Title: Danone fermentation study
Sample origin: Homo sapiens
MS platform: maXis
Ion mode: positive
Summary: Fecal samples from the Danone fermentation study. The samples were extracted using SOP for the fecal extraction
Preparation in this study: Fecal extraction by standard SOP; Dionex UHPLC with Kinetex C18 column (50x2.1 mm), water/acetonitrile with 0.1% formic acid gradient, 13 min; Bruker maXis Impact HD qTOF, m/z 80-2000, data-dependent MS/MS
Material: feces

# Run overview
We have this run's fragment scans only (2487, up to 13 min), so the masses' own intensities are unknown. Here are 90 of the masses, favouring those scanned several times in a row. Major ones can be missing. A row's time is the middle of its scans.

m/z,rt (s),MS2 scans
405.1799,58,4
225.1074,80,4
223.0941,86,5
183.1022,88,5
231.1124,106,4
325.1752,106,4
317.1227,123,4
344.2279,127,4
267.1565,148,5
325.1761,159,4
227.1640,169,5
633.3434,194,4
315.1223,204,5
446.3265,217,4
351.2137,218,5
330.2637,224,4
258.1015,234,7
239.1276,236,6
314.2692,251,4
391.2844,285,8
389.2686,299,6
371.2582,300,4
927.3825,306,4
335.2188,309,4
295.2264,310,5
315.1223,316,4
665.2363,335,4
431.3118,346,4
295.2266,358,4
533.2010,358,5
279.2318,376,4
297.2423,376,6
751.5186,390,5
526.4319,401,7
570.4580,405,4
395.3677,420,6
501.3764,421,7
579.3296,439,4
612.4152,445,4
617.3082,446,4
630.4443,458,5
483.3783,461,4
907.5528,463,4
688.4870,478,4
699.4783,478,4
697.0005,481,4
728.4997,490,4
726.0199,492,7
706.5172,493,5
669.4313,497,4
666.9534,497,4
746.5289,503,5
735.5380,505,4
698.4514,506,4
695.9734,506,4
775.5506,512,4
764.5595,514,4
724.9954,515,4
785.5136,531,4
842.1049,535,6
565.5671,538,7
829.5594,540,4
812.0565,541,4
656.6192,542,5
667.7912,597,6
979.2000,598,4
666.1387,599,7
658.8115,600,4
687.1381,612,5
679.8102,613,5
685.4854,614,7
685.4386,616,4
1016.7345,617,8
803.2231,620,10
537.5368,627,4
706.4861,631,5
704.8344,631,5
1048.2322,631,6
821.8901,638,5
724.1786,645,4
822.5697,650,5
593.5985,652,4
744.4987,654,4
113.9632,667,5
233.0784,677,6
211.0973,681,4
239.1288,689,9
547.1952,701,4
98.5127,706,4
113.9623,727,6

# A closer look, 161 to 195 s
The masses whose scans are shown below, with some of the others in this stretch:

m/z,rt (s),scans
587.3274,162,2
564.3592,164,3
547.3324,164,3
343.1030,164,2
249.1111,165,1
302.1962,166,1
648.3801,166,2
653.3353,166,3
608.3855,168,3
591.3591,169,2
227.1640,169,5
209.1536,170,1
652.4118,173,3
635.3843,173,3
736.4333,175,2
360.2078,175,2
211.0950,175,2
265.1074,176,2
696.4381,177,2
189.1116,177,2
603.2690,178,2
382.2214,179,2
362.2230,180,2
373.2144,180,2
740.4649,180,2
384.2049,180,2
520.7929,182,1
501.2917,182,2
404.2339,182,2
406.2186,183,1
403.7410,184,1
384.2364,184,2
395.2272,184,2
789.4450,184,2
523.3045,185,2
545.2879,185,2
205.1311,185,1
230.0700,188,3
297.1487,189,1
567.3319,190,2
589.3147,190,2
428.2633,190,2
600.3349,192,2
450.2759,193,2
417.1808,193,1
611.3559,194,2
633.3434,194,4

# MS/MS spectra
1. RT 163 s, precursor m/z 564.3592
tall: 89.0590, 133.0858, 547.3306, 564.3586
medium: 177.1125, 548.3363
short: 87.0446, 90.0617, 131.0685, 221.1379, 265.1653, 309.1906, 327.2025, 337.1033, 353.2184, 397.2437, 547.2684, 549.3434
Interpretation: [M+NH4]+ of C24H50O13: dodecaethylene glycol, OCCOCCOCCOCCOCCOCCOCCOCCOCCOCCOCCOCCO. Estimated probability 0.96. Class: Organooxygen compounds.
Ranked candidates for C24H50O13 [M+NH4]+:
  dodecaethylene glycol, OCCOCCOCCOCCOCCOCCOCCOCCOCCOCCOCCOCCO: 96%
  something else: 4%
Annotated peaks:
  87.0446: C4H7O2+
  89.0590: C4H9O2+ from *CCOCCO
  133.0858: C6H13O3+ from *CCOCCOCCO
  177.1125: C8H17O4+ from *CCOCCOCCOCCO
  221.1379: C10H21O5+ from *CCOCCOCCOCCOCCO
  547.3306: C24H51O13+ (loss of NH3)
  564.3586: precursor

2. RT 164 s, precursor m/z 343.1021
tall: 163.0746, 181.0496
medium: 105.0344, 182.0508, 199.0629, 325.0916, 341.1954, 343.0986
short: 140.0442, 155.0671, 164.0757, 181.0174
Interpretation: Tentative composition C15H19O9+. A better scan would help confirm this. Estimated probability 0.81.
Annotated peaks:
  163.0746: C10H11O2+
  181.0496: C9H9O4+
  325.0916: C15H17O8+ (loss of H2O)
  343.0986: precursor

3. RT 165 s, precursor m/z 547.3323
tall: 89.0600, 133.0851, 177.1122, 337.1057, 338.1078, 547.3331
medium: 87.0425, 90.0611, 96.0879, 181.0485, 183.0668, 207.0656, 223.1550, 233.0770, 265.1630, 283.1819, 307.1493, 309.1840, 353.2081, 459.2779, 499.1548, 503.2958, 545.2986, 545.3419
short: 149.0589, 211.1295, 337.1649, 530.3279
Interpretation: Appears at about the same time as scan 1, and the two masses fit one molecule, C24H50O13, as [M+NH4]+ there and [M+H]+ here. Likely dodecaethylene glycol, OCCOCCOCCOCCOCCOCCOCCOCCOCCOCCOCCOCCO (C24H50O13, [M+H]+). Estimated probability 0.73. Class: Organooxygen compounds.
Ranked candidates for C24H50O13 [M+H]+:
  dodecaethylene glycol, OCCOCCOCCOCCOCCOCCOCCOCCOCCOCCOCCOCCO: 73%
  something else: 27%
Annotated peaks:
  89.0600: C4H9O2+ from *CCOCCO
  133.0851: C6H13O3+ from *CCOCCOCCO
  149.0589: C9H9O2+
  177.1122: C8H17O4+ from *CCOCCOCCOCCO
  181.0485: C9H9O4+
  207.0656: C11H11O4+
  265.1630: C12H25O6+ from *CCOCCOCCOCCOCCOCCO
  459.2779: C20H43O11+ from *OCCOCCOCCOCCOCCOCCOCCOCCOCCOCCO
  547.3331: precursor

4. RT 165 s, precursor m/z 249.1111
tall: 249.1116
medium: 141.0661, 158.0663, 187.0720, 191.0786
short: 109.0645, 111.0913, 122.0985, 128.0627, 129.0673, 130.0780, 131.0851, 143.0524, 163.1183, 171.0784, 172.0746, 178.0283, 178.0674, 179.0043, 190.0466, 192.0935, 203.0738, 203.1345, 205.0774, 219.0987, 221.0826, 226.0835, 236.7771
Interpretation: Composition C14H17O4+; not identified further. A better scan would help confirm this.

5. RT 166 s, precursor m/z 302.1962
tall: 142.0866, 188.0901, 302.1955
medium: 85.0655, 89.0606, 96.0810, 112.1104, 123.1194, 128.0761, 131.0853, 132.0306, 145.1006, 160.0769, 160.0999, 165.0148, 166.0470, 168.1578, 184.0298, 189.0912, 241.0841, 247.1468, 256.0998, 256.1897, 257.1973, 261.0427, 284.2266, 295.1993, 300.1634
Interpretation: Likely formula C15H27NO5 ([M+H]+, ion C15H28NO5+).

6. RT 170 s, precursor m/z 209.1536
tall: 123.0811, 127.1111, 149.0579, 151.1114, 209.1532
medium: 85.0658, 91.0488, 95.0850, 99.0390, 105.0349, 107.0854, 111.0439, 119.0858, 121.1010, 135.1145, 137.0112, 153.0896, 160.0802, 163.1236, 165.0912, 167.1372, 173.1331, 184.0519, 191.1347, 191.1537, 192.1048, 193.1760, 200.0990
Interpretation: Composition C13H21O2+; not identified further. Estimated probability 0.94.
Ranked candidates for C13H20O2 [M+H]+:
  CC(=O)C=CC12OC1(C)CCCC2(C)C: 46%
  Nectriatone C, CC(=O)C=CC1(C)C(C)CCC(=O)C1C: 4%
  hydroxy-beta-ionone, CC(=O)C=CC1=C(C)CC(O)CC1(C)C: 4%
  something else: 46%
Annotated peaks:
  95.0850: C7H11+
  107.0854: C8H11+
  111.0439: C6H7O2+ (loss of C7H14)
  119.0858: C9H11+ (loss of C4H10O2)
  121.1010: C9H13+ (loss of C4H8O2)
  123.0811: C8H11O+ (loss of C5H10O)
  127.1111: C8H15O+ (loss of C5H6O)
  151.1114: C10H15O+ (loss of C3H6O)
  165.0912: C10H13O2+ (loss of C3H8)
  173.1331: C13H17+ (loss of 2 H2O)
  209.1532: precursor

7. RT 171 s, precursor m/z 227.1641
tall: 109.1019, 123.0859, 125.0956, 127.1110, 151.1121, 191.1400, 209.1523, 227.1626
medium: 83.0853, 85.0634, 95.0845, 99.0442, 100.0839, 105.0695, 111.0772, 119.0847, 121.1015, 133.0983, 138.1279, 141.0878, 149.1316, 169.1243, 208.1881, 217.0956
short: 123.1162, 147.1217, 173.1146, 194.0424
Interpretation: Likely formula C13H22O3 ([M+H]+, ion C13H23O3+). Estimated probability 0.90.
Annotated peaks:
  83.0853: C6H11+
  95.0845: C7H11+
  99.0442: C5H7O2+
  105.0695: C8H9+
  109.1019: C8H13+
  119.0847: C9H11+
  121.1015: C9H13+
  123.1162: C9H15+
  125.0956: C8H13O+
  127.1110: C8H15O+
  149.1316: C11H17+ (loss of C2H6O3)
  151.1121: C10H15O+ (loss of C3H8O2)
  209.1523: C13H21O2+ (loss of H2O)
  227.1626: precursor

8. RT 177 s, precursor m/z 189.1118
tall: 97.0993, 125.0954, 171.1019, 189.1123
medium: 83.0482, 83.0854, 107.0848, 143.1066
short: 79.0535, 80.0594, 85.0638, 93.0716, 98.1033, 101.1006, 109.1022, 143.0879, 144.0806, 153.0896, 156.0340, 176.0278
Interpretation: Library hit: Azelaic acid; C9H16O4; [M+H]+; O=C(O)CCCCCCCC(=O)O. In shorthand, FA 9:1;O2. Class: Lipids and lipid-like molecules / Fatty Acyls.
Annotated peaks:
  83.0854: C6H11+
  107.0848: C8H11+
  125.0954: C8H13O+ (loss of CH2O2 + H2O)
  143.1066: C8H15O2+ (loss of CH2O2)
  171.1019: C9H15O3+ (loss of H2O)
  189.1123: precursor

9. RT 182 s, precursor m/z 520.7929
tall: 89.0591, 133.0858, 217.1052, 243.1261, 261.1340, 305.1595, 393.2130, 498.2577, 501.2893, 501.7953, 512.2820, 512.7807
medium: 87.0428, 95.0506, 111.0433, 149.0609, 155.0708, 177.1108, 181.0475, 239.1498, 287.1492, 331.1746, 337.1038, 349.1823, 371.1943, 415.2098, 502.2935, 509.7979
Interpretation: Low-mass fragments fit 133.0858 C6H13O3+, 89.0591 C4H9O2+. Possible markers: 133.0858 (polyethylene glycol unit), 89.0591 (polyethylene glycol unit).

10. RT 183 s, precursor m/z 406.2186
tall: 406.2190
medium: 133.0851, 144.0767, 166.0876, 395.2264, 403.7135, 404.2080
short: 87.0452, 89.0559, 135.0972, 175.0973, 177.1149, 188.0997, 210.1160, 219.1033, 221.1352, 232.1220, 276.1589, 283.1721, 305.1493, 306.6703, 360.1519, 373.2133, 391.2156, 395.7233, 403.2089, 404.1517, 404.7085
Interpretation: Tentative composition C20H33NNaO6+. Another ion of the same compound would help confirm this.

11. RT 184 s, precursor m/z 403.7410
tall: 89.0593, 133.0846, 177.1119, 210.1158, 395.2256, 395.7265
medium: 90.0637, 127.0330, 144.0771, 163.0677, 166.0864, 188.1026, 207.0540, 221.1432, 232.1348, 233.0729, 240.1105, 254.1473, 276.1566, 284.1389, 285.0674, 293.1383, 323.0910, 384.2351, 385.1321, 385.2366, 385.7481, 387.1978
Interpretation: Low-mass fragments fit 166.0864 C9H12NO2+, 89.0593 C4H9O2+. Possible markers: 89.0593 (polyethylene glycol unit).

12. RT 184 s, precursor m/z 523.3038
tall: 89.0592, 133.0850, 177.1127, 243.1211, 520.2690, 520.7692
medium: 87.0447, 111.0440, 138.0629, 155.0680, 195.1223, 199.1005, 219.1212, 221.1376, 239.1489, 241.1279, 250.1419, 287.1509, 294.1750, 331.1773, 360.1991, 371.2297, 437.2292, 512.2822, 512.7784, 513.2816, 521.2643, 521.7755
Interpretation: Low-mass fragments fit 111.0440 C6H7O2+, 89.0592 C4H9O2+. Possible markers: 89.0592 (polyethylene glycol unit).

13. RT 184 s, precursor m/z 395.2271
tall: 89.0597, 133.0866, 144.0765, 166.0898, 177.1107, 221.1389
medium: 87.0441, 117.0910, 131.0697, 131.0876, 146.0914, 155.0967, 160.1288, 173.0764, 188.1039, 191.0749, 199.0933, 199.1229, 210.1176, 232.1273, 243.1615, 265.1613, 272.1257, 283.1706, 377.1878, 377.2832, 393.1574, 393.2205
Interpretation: Low-mass fragments fit 144.0765 C5H10N3O2+, 131.0697 C6H11O3+, 117.0910 C6H13O2+, 89.0597 C4H9O2+, 87.0441 C4H7O2+. Possible markers: 89.0597 (polyethylene glycol unit).

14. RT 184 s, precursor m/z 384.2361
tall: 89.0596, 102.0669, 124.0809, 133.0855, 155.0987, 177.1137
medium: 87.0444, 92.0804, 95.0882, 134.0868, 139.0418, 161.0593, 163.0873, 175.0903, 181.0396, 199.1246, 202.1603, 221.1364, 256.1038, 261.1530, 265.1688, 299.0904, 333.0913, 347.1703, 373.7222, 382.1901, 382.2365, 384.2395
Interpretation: Low-mass fragments fit 133.0855 C6H13O3+, 89.0596 C4H9O2+. Possible markers: 133.0855 (polyethylene glycol unit), 89.0596 (polyethylene glycol unit).

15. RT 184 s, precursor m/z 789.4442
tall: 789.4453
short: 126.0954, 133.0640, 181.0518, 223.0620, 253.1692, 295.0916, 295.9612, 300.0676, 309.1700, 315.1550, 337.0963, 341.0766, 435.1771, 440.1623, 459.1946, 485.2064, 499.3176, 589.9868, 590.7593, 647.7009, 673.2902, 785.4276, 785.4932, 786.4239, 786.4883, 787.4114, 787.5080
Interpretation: Tentative composition C34H70NaO18+. Another ion of the same compound would help confirm this.

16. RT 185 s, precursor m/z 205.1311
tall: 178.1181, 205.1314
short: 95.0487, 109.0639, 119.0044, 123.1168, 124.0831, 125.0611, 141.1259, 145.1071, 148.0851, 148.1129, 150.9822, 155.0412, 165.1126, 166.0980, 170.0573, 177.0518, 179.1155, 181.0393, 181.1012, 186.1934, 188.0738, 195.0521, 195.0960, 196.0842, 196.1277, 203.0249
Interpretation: Composition C10H18N2NaO+; not identified further. A better scan would help confirm this.

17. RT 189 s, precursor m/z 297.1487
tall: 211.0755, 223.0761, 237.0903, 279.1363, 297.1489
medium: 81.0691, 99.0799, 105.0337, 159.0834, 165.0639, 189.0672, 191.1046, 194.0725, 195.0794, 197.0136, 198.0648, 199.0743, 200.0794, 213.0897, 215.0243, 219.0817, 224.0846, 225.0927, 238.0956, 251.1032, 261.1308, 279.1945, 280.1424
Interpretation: Likely formula C19H20O3 ([M+H]+, ion C19H21O3+).

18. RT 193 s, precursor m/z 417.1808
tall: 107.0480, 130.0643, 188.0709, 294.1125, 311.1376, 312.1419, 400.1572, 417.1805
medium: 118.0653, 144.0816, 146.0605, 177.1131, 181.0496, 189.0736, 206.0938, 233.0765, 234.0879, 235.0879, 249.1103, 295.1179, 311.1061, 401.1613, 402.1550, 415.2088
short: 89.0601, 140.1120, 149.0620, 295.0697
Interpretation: Likely formula C25H24N2O4 ([M+H]+, ion C25H25N2O4+). Estimated probability 0.92.
Annotated peaks:
  107.0480: C7H7O+
  118.0653: C8H8N+
  130.0643: C9H8N+
  146.0605: C9H8NO+
  181.0496: C9H9O4+
  188.0709: C11H10NO2+
  294.1125: C18H16NO3+
  311.1061: C22H15O2+
  311.1376: C18H19N2O3+
  417.1805: precursor

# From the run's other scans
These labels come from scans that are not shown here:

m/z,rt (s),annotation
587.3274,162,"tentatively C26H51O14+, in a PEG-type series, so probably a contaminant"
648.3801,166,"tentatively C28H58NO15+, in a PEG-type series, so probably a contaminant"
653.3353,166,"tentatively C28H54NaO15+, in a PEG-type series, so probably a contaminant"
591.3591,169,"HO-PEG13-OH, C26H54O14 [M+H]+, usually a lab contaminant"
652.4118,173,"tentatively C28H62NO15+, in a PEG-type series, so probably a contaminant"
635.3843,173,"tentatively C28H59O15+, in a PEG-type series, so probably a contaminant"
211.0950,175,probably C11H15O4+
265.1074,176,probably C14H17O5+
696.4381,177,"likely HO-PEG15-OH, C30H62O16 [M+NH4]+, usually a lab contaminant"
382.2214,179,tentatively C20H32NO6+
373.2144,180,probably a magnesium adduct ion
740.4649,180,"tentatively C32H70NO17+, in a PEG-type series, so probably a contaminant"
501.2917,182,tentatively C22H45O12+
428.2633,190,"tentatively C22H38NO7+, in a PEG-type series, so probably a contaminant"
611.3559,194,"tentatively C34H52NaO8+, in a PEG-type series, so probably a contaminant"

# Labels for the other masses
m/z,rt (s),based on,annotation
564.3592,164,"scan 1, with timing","probably [M+NH4]+ of the molecule that gives 547.3324 (likely dodecaethylene glycol), usually a lab contaminant"
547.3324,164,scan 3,"likely dodecaethylene glycol, C24H50O13 [M+H]+, usually a lab contaminant"
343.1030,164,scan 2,tentatively C15H19O9+
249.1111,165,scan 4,probably C14H17O4+
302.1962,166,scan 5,probably C15H27NO5 [M+H]+
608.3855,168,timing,"probably [M+NH4]+ of the molecule that gives 591.3591 (HO-PEG13-OH), usually a lab contaminant"
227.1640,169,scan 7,probably C13H22O3 [M+H]+
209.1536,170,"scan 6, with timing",probably [M+H-H2O]+ of the molecule that gives 227.1640 (C13H22O3)
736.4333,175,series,"probably a PEG-type polymer or detergent, in a series with steps of C2H4O"
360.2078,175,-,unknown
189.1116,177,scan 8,"putatively Azelaic acid, C9H16O4 [M+H]+"
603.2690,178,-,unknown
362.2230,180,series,"probably a PEG-type polymer or detergent, in a series with steps of C2H4O"
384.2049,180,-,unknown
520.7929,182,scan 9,unknown
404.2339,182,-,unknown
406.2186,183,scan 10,tentatively C20H33NNaO6+
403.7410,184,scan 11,unknown
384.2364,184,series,"probably a PEG-type polymer or detergent, in a series with steps of C2H4O"
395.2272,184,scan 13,unknown
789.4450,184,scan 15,tentatively C34H70NaO18+
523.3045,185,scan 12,unknown
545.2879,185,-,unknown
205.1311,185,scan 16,probably C10H18N2NaO+
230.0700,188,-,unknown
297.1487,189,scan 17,probably C19H20O3 [M+H]+
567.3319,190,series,"probably a PEG-type polymer or detergent, in a series with steps of C2H4O"
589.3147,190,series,"probably a PEG-type polymer or detergent, in a series with steps of C2H4O"
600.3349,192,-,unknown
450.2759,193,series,"probably a PEG-type polymer or detergent, in a series with steps of C2H4O"
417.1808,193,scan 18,probably C25H24N2O4 [M+H]+
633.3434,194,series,"probably a PEG-type polymer or detergent, in a series with steps of C2H4O"

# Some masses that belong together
- At 164 s, 2 masses probably come from one molecule, likely dodecaethylene glycol (C24H50O13), usually a lab contaminant: 547.3324 [M+H]+ and 564.3592 [M+NH4]+.
- At 169 s, 2 masses probably come from one molecule, HO-PEG13-OH (C26H54O14), usually a lab contaminant: 591.3591 [M+H]+ and 608.3855 [M+NH4]+.
- At 169 s, 2 masses probably come from one molecule, C13H22O3: 227.1640 [M+H]+ and 209.1536 [M+H-H2O]+.